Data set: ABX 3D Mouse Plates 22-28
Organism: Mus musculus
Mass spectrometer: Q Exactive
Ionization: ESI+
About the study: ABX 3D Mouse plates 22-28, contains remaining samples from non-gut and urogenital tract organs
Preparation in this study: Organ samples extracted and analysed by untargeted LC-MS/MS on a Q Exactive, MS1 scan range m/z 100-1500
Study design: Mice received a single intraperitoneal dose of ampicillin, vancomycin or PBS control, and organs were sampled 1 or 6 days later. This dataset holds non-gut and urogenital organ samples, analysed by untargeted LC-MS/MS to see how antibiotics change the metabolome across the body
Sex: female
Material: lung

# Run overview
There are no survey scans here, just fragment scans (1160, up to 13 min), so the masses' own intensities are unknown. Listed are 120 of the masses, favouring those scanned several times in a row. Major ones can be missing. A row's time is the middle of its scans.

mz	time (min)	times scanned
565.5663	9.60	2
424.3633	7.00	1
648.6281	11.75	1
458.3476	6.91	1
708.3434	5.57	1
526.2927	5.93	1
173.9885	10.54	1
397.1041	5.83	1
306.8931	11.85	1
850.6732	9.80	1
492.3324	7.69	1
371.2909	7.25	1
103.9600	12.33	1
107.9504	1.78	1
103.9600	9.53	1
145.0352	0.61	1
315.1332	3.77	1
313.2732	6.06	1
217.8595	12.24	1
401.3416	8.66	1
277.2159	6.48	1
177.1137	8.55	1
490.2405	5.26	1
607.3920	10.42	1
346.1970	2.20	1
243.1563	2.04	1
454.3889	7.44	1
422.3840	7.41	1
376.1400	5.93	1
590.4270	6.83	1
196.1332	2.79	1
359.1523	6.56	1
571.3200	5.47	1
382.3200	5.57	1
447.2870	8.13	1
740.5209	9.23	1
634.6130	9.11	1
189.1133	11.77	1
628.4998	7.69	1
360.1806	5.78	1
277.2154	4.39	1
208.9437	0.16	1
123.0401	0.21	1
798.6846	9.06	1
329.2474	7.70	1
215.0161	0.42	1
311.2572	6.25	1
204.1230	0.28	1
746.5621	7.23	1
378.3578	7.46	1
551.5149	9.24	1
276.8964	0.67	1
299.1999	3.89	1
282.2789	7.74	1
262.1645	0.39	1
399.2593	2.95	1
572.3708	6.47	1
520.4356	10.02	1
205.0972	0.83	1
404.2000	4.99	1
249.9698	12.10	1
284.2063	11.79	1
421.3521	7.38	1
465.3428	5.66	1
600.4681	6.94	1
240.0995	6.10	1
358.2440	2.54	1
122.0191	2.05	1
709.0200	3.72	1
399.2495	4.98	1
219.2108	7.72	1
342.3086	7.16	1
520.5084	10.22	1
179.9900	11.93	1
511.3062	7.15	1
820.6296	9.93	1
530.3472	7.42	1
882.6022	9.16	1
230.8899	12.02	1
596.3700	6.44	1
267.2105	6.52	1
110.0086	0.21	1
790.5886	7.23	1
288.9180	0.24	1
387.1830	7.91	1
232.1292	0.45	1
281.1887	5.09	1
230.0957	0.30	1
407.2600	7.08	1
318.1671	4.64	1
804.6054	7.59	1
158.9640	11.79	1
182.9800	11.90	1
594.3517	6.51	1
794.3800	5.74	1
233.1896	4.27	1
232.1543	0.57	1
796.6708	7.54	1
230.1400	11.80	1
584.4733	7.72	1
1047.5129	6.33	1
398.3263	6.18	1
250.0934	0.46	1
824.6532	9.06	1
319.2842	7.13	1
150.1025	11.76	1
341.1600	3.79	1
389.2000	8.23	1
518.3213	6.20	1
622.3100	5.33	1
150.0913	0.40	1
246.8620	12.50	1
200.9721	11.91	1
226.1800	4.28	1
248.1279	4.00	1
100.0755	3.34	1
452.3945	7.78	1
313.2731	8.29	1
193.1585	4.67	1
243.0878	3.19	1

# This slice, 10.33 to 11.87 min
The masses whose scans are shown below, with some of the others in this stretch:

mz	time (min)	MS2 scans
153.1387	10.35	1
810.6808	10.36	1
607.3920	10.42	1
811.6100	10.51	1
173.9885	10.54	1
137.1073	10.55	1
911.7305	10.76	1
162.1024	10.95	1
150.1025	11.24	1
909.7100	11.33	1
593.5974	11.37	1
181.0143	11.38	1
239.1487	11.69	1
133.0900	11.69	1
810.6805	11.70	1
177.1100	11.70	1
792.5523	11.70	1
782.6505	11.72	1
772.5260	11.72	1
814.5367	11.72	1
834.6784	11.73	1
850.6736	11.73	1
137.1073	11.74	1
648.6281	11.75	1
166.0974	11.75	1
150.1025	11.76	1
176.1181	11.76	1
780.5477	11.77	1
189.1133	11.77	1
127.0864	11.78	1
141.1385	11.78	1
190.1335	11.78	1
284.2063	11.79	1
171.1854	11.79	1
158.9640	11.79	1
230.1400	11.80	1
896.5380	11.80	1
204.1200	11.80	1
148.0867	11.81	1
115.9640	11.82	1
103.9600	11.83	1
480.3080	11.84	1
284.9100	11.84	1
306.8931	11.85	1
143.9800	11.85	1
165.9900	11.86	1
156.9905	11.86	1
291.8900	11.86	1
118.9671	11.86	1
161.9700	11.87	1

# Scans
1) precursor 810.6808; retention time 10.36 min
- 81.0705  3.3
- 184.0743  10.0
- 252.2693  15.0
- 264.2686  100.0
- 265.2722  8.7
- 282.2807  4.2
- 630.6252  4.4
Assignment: HexCer 18:1;O2/24:1, C48H91NO8, [M+H]+; hexosylceramide by its class-specific fragments.
Annotated peaks: 264.2686: C18H34N+ | 252.2693: C17H34N+

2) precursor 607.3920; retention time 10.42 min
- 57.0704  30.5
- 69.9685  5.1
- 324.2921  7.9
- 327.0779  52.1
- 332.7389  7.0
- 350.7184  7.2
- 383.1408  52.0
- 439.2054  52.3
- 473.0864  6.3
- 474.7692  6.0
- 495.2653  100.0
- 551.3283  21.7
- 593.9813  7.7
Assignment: C38H56O4P+; most likely C38H55O4P as [M+H]+. No structure assigned. Confidence 0.96. Likely class: Organic phosphoric acids and derivatives.
Ranked candidates for C38H55O4P [M+H]+: CC(C)(C)c1ccc(OP(=O)(Oc2ccc(C(C)(C)C)cc2C(C)(C)C)Oc2ccc(C(C)(C)C)cc2C(C)(C)C)cc1 (in silico) 0.15 | (2-tert-butylphenyl) bis(2,4-ditert-butylphenyl) phosphate, CC(C)(C)c1ccc(OP(=O)(Oc2ccccc2C(C)(C)C)Oc2ccc(C(C)(C)C)cc2C(C)(C)C)c(C(C)(C)C)c1 0.14 | other 0.71
Annotated peaks: 551.3283: C34H48O4P+ loss of C4H8 | 495.2653: C30H40O4P+ | 383.1408: C22H24O4P+ | 327.0779: C18H16O4P+ | 57.0704: C4H9+

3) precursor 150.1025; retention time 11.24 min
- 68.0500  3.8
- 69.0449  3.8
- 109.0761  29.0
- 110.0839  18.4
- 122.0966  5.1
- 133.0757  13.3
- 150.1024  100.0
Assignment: Ion formula C8H12N3+; adduct and structure open. Confidence 1.00.
Annotated peaks: 150.1024: C8H12N3+ (precursor) | 133.0757: C8H9N2+ loss of NH3 | 109.0761: C6H9N2+ loss of C2H3N | 69.0449: C3H5N2+ loss of C5H7N | 68.0500: C4H6N+ loss of C4H6N2

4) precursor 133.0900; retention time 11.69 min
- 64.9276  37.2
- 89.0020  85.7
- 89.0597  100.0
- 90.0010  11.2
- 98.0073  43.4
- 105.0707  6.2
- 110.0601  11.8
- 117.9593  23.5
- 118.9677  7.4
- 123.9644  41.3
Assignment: No confident formula. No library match.

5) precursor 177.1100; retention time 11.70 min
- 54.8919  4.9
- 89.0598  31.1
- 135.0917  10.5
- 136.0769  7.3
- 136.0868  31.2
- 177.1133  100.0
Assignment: Possibly a dimer of the ion at 89.0598. No confident formula. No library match.

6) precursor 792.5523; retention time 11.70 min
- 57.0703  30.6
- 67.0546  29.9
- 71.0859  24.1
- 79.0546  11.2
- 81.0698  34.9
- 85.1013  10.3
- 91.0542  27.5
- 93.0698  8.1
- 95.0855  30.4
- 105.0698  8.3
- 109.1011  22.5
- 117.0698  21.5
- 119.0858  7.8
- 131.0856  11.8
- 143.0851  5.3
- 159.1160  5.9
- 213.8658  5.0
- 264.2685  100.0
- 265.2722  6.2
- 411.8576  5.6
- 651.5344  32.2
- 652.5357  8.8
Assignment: [M+H]+ of PE 40:6, C45H78NO8P (rule-based lipid annotation).
Annotated peaks: 651.5344: C43H71O4+ | 264.2685: C18H34N+ | 159.1160: C12H15+ | 143.0851: C11H11+ | 131.0856: C10H11+ | 119.0858: C9H11+ | 117.0698: C9H9+ | 109.1011: C8H13+ | 105.0698: C8H9+ | 95.0855: C7H11+ | 93.0698: C7H9+ | 91.0542: C7H7+ | 85.1013: C6H13+ | 81.0698: C6H9+ | 79.0546: C6H7+ | 71.0859: C5H11+ | 67.0546: C5H7+ | 57.0703: C4H9+

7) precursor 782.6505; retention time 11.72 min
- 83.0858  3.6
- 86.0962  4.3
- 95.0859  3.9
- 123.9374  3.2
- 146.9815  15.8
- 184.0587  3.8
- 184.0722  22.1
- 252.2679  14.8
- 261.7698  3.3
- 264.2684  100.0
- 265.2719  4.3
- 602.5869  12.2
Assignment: HexCer 18:1;O2/22:1, C46H87NO8, [M+H]+; hexosylceramide by its class-specific fragments.
Annotated peaks: 602.5869: C40H76NO2+ | 264.2684: C18H34N+ | 252.2679: C17H34N+

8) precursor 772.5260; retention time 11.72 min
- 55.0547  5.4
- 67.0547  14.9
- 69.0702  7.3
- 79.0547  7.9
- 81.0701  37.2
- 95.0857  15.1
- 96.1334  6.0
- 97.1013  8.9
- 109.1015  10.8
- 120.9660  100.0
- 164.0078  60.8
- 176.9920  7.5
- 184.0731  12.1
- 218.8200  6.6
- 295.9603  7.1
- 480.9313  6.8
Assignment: Ion formula C43H76NNaO7P+; adduct and structure open. Confidence 0.91. Likely class: Glycerophospholipids. This ion alone may not settle the call.
Annotated peaks: 176.9920: C3H7NaO5P+ | 164.0078: C2H8NNaO4P+ | 109.1015: C8H13+ | 97.1013: C7H13+ | 95.0857: C7H11+ | 81.0701: C6H9+ | 79.0547: C6H7+ | 69.0702: C5H9+ | 67.0547: C5H7+ | 55.0547: C4H7+

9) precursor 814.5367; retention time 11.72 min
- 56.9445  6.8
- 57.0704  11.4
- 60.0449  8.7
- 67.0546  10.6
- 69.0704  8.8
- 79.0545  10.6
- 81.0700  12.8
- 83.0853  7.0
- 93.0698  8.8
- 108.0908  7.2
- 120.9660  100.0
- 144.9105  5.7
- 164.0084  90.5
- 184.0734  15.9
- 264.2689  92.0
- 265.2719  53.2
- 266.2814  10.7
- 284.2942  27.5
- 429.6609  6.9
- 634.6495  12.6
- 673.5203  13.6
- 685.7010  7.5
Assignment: Elutes with scan 6, and together they fit one molecule, C45H78NO8P, as [M+H]+ there and [M+Na]+ here. The ion is then C45H78NNaO8P+.
Annotated peaks: 673.5203: C41H72NO4P+• | 284.2942: C18H38NO+ | 264.2689: C18H34N+ | 164.0084: C2H8NNaO4P+ | 93.0698: C7H9+ | 83.0853: C6H11+ | 81.0700: C6H9+ | 79.0545: C6H7+ | 69.0704: C5H9+ | 67.0546: C5H7+ | 60.0449: C2H6NO+ | 57.0704: C4H9+

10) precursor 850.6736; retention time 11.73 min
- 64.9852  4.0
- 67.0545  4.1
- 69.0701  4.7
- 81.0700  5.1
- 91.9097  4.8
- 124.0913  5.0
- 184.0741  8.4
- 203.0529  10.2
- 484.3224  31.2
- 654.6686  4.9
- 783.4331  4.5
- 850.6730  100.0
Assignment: Ion formula C48H93NNaO9+; adduct and structure open.

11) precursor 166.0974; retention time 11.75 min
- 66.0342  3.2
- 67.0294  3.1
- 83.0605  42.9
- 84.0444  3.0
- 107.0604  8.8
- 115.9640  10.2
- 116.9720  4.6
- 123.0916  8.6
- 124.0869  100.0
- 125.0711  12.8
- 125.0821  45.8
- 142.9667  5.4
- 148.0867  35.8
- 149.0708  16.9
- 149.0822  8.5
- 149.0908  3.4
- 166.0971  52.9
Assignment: C8H12N3O+; most likely C8H11N3O as [M+H]+. No structure assigned. Confidence 0.97.
Annotated peaks: 166.0971: C8H12N3O+ (precursor) | 149.0708: C8H9N2O+ loss of NH3 | 148.0867: C8H10N3+ loss of H2O | 125.0711: C6H9N2O+ loss of C2H3N | 124.0869: C6H10N3+ loss of C2H2O | 123.0916: C7H11N2+ loss of HNCO | 107.0604: C6H7N2+ loss of C2H5NO | 83.0605: C4H7N2+ loss of C4H5NO

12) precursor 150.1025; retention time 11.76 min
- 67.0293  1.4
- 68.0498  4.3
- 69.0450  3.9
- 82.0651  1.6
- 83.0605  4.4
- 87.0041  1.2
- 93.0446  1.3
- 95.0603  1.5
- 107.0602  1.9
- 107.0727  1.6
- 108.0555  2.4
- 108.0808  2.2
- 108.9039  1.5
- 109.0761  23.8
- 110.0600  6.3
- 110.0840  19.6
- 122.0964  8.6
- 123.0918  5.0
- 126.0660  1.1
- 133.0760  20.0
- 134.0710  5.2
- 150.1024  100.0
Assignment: Ion formula C8H12N3+; adduct and structure open. Confidence 1.00.
Annotated peaks: 150.1024: C8H12N3+ (precursor) | 134.0710: C7H8N3+ loss of CH4 | 133.0760: C8H9N2+ loss of NH3 | 123.0918: C7H11N2+ loss of HCN | 109.0761: C6H9N2+ loss of C2H3N | 108.0808: C7H10N+ loss of CH2N2 | 108.0555: C5H6N3+ loss of C3H6 | 107.0602: C6H7N2+ loss of C2H5N | 95.0603: C5H7N2+ loss of C3H5N | 93.0446: C5H5N2+ loss of C3H7N | 83.0605: C4H7N2+ loss of C4H5N | 82.0651: C5H8N+ loss of C3H4N2 | 69.0450: C3H5N2+ loss of C5H7N | 68.0498: C4H6N+ loss of C4H6N2 | 67.0293: C3H3N2+ loss of C5H9N

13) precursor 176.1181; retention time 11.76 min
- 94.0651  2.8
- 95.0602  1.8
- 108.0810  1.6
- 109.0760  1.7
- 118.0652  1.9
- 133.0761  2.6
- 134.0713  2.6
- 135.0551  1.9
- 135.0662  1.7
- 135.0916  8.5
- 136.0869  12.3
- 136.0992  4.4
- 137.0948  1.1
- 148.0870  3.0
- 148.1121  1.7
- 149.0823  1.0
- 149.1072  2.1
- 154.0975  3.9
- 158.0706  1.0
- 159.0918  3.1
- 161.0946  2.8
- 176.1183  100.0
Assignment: Ion formula C10H14N3+; adduct and structure open. Confidence 0.99.
Annotated peaks: 176.1183: C10H14N3+ (precursor) | 161.0946: C9H11N3+• | 159.0918: C10H11N2+ loss of NH3 | 149.1072: C9H13N2+ loss of HCN | 148.0870: C8H10N3+ loss of C2H4 | 136.0992: C8H12N2+• | 136.0869: C7H10N3+ loss of C3H4 | 135.0916: C8H11N2+ loss of C2H3N | 134.0713: C7H8N3+ loss of C3H6 | 133.0761: C8H9N2+ loss of C2H5N | 118.0652: C8H8N+ loss of C2H6N2 | 109.0760: C6H9N2+ loss of C4H5N | 108.0810: C7H10N+ loss of C3H4N2 | 95.0602: C5H7N2+ loss of C5H7N | 94.0651: C6H8N+ loss of C4H6N2

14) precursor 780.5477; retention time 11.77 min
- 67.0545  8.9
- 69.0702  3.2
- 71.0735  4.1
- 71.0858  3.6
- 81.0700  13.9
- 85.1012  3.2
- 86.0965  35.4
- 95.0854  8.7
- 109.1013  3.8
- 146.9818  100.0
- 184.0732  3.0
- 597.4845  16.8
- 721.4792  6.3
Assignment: C42H80NNaO8P+; most likely C42H80NO8P as [M+Na]+. No structure assigned. Confidence 0.89. Likely class: Glycerophospholipids.
Annotated peaks: 721.4792: C39H71NaO8P+ loss of C3H9N | 146.9818: C2H5NaO4P+ | 95.0854: C7H11+ | 86.0965: C5H12N+ | 81.0700: C6H9+ | 67.0545: C5H7+

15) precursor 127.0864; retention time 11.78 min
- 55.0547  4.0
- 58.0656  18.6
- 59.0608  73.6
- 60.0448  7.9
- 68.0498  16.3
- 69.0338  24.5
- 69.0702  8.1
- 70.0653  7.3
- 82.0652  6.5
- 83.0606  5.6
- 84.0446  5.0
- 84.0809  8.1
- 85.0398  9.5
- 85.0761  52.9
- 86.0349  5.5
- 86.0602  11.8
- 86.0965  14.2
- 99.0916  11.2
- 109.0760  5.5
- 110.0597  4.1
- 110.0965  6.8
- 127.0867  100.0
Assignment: Ion formula C6H11N2O+; adduct and structure open. Confidence 1.00.
Annotated peaks: 127.0867: C6H11N2O+ (precursor) | 110.0597: C6H8NO+ loss of NH3 | 109.0760: C6H9N2+ loss of H2O | 99.0916: C5H11N2+ loss of CO | 86.0602: C4H8NO+ loss of C2H3N | 85.0761: C4H9N2+ loss of C2H2O | 85.0398: C3H5N2O+ loss of C3H6 | 84.0809: C5H10N+ loss of HNCO | 84.0446: C4H6NO+ loss of C2H5N | 83.0606: C4H7N2+ loss of C2H4O | 82.0652: C5H8N+ loss of CH3NO | 70.0653: C4H8N+ loss of C2H3NO | 69.0702: C5H9+ loss of CH2N2O | 69.0338: C4H5O+ loss of C2H6N2 | 68.0498: C4H6N+ loss of C2H5NO | 60.0448: C2H6NO+ loss of C4H5N | 59.0608: C2H7N2+ loss of C4H4O | 58.0656: C3H8N+ loss of C3H3NO | 55.0547: C4H7+ loss of C2H4N2O

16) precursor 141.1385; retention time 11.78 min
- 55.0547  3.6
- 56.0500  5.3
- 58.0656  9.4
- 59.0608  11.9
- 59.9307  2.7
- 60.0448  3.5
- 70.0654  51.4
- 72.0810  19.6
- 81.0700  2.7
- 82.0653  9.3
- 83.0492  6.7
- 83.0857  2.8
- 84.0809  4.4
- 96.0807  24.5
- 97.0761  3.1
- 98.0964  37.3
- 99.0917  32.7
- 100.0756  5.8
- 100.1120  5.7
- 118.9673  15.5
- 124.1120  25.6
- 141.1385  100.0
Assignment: Ion formula C8H17N2+; adduct and structure open. Confidence 0.99.
Annotated peaks: 141.1385: C8H17N2+ (precursor) | 124.1120: C8H14N+ loss of NH3 | 100.1120: C6H14N+ loss of C2H3N | 99.0917: C5H11N2+ loss of C3H6 | 98.0964: C6H12N+ loss of C2H5N | 97.0761: C5H9N2+ loss of C3H8 | 96.0807: C6H10N+ loss of C2H7N | 84.0809: C5H10N+ loss of C3H7N | 83.0857: C6H11+ loss of C2H6N2 | 82.0653: C5H8N+ loss of C3H9N | 81.0700: C6H9+ loss of C2H8N2 | 72.0810: C4H10N+ loss of C4H7N | 70.0654: C4H8N+ loss of C4H9N | 59.0608: C2H7N2+ loss of C6H10 | 58.0656: C3H8N+ loss of C5H9N | 56.0500: C3H6N+ loss of C5H11N | 55.0547: C4H7+ loss of C4H10N2

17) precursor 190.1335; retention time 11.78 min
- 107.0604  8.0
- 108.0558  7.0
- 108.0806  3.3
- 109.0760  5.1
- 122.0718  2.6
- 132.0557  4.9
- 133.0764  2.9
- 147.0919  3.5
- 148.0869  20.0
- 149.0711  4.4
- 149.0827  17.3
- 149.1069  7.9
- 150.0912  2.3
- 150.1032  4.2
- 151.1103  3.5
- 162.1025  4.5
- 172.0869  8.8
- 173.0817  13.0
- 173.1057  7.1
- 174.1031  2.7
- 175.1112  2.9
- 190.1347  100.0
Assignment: Ion formula probably C11H16N3+. This scan alone may not settle the call. Confidence 0.78.
Annotated peaks: 190.1347: C11H16N3+ (precursor) | 175.1112: C10H13N3+• | 174.1031: C10H12N3+ loss of CH4 | 162.1025: C9H12N3+ loss of C2H4 | 151.1103: C8H13N3+• | 150.1032: C8H12N3+ loss of C3H4 | 149.1069: C9H13N2+ loss of C2H3N | 148.0869: C8H10N3+ loss of C3H6 | 147.0919: C9H11N2+ loss of C2H5N | 133.0764: C8H9N2+ loss of C3H7N | 132.0557: C7H6N3+ loss of C4H10 | 122.0718: C6H8N3+ loss of C5H8 | 109.0760: C6H9N2+ loss of C5H7N | 108.0806: C7H10N+ loss of C4H6N2 | 108.0558: C5H6N3+ loss of C6H10 | 107.0604: C6H7N2+ loss of C5H9N

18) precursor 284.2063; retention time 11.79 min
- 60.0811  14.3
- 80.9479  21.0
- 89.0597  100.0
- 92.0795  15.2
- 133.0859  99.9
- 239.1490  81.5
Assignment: [M+NH4]+ of C12H26O6; best candidate, uncertain: 3,6,9,12,15-Pentaoxaheptadecan-1-ol, CCOCCOCCOCCOCCOCCO. Confidence 0.53. Likely class: Organooxygen compounds.
Ranked candidates for C12H26O6 [M+NH4]+: 3,6,9,12,15-Pentaoxaheptadecan-1-ol, CCOCCOCCOCCOCCOCCO 0.53 | other 0.47
Annotated peaks: 239.1490: C10H23O6+ loss of C2H7N | 133.0859: C6H13O3+ | 89.0597: C4H9O2+

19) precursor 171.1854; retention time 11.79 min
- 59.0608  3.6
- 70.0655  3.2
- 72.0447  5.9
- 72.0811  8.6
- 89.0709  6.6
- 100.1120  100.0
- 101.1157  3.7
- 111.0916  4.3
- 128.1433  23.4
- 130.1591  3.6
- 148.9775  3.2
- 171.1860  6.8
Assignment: Ion formula C10H23N2+; adduct and structure open. Confidence 0.98.
Annotated peaks: 171.1860: C10H23N2+ (precursor) | 128.1433: C8H18N+ loss of C2H5N | 100.1120: C6H14N+ loss of C4H9N | 72.0811: C4H10N+ loss of C6H13N

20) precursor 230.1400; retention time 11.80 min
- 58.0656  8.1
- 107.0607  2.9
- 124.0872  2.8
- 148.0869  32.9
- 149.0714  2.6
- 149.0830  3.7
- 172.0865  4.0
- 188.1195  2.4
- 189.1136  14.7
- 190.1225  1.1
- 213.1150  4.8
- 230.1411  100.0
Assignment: Ion formula C12H16N5+; adduct and structure open. Confidence 1.00. Likely class: Diazines.
Annotated peaks: 230.1411: C12H16N5+ (precursor) | 189.1136: C10H13N4+ loss of C2H3N | 172.0865: C10H10N3+ loss of C2H6N2 | 149.0830: C7H9N4+ loss of C5H7N | 148.0869: C8H10N3+ loss of C4H6N2 | 124.0872: C6H10N3+ | 107.0607: C6H7N2+ | 58.0656: C3H8N+

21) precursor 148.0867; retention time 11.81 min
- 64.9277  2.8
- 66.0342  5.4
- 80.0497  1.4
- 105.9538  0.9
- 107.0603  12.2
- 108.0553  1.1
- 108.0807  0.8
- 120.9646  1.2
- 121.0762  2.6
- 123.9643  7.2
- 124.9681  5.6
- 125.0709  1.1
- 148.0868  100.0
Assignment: Ion formula C8H10N3+; adduct and structure open. Confidence 1.00.
Annotated peaks: 148.0868: C8H10N3+ (precursor) | 121.0762: C7H9N2+ loss of HCN | 108.0807: C7H10N+ loss of CN2 | 108.0553: C5H6N3+ loss of C3H4 | 107.0603: C6H7N2+ loss of C2H3N | 80.0497: C5H6N+ loss of C3H4N2 | 66.0342: C4H4N+ loss of C4H6N2

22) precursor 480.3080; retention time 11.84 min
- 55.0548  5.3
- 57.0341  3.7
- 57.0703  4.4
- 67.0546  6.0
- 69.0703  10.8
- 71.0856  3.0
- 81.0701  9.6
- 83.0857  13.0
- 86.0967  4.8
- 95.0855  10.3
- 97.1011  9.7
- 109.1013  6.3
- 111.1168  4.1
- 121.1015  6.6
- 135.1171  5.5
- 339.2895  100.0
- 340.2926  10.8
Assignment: LPE 18:1, C23H46NO7P, [M+H]+; lysophosphatidylethanolamine by its class-specific fragments.
Annotated peaks: 339.2895: C21H39O3+ | 135.1171: C10H15+ | 121.1015: C9H13+ | 111.1168: C8H15+ | 109.1013: C8H13+ | 97.1011: C7H13+ | 95.0855: C7H11+ | 83.0857: C6H11+ | 81.0701: C6H9+ | 69.0703: C5H9+ | 67.0546: C5H7+ | 57.0703: C4H9+ | 55.0548: C4H7+

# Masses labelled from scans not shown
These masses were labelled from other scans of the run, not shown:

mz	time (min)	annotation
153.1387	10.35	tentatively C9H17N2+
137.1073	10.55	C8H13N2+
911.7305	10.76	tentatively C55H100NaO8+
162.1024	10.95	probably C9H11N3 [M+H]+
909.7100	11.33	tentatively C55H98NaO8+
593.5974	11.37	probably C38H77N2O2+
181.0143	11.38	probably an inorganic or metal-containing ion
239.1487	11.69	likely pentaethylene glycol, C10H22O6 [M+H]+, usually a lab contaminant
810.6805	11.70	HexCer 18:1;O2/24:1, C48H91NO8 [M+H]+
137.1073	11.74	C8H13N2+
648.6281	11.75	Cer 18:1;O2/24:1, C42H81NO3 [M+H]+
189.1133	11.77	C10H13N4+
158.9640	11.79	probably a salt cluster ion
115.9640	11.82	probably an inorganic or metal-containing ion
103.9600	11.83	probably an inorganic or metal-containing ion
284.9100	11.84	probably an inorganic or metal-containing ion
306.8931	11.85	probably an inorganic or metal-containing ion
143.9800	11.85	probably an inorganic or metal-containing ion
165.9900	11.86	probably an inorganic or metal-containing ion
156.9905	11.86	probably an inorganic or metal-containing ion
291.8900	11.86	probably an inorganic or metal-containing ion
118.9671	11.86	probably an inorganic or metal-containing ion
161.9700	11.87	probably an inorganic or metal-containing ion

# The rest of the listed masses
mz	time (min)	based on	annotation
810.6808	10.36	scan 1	HexCer 18:1;O2/24:1, C48H91NO8 [M+H]+
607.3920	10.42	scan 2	probably C38H55O4P [M+H]+
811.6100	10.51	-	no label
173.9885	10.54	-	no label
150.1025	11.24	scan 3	C8H12N3+
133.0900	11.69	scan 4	no label
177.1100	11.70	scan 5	no label
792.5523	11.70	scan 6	PE 40:6, C45H78NO8P [M+H]+
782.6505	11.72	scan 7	HexCer 18:1;O2/22:1, C46H87NO8 [M+H]+
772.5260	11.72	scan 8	probably C43H76NNaO7P+
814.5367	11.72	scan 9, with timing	probably [M+Na]+ of the molecule that gives 792.5523 (PE 40:6)
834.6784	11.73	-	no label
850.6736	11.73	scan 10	probably C48H93NNaO9+
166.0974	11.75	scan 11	probably C8H11N3O [M+H]+
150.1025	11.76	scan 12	C8H12N3+
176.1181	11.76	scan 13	C10H14N3+
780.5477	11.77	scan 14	probably C42H80NO8P [M+Na]+
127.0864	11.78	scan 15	C6H11N2O+
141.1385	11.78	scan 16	C8H17N2+
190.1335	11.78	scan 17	tentatively C11H16N3+
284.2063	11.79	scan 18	tentatively 3,6,9,12,15-Pentaoxaheptadecan-1-ol, C12H26O6 [M+NH4]+, usually a lab contaminant
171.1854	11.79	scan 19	C10H23N2+
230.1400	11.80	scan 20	C12H16N5+
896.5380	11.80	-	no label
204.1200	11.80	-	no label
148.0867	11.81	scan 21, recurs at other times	C8H10N3+ (perhaps background, or a peak's tail)
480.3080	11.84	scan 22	LPE 18:1, C23H46NO7P [M+H]+

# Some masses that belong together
- At 11.70 min, 2 masses probably come from one molecule, PE 40:6 (C45H78NO8P): 792.5523 [M+H]+ and 814.5367 [M+Na]+.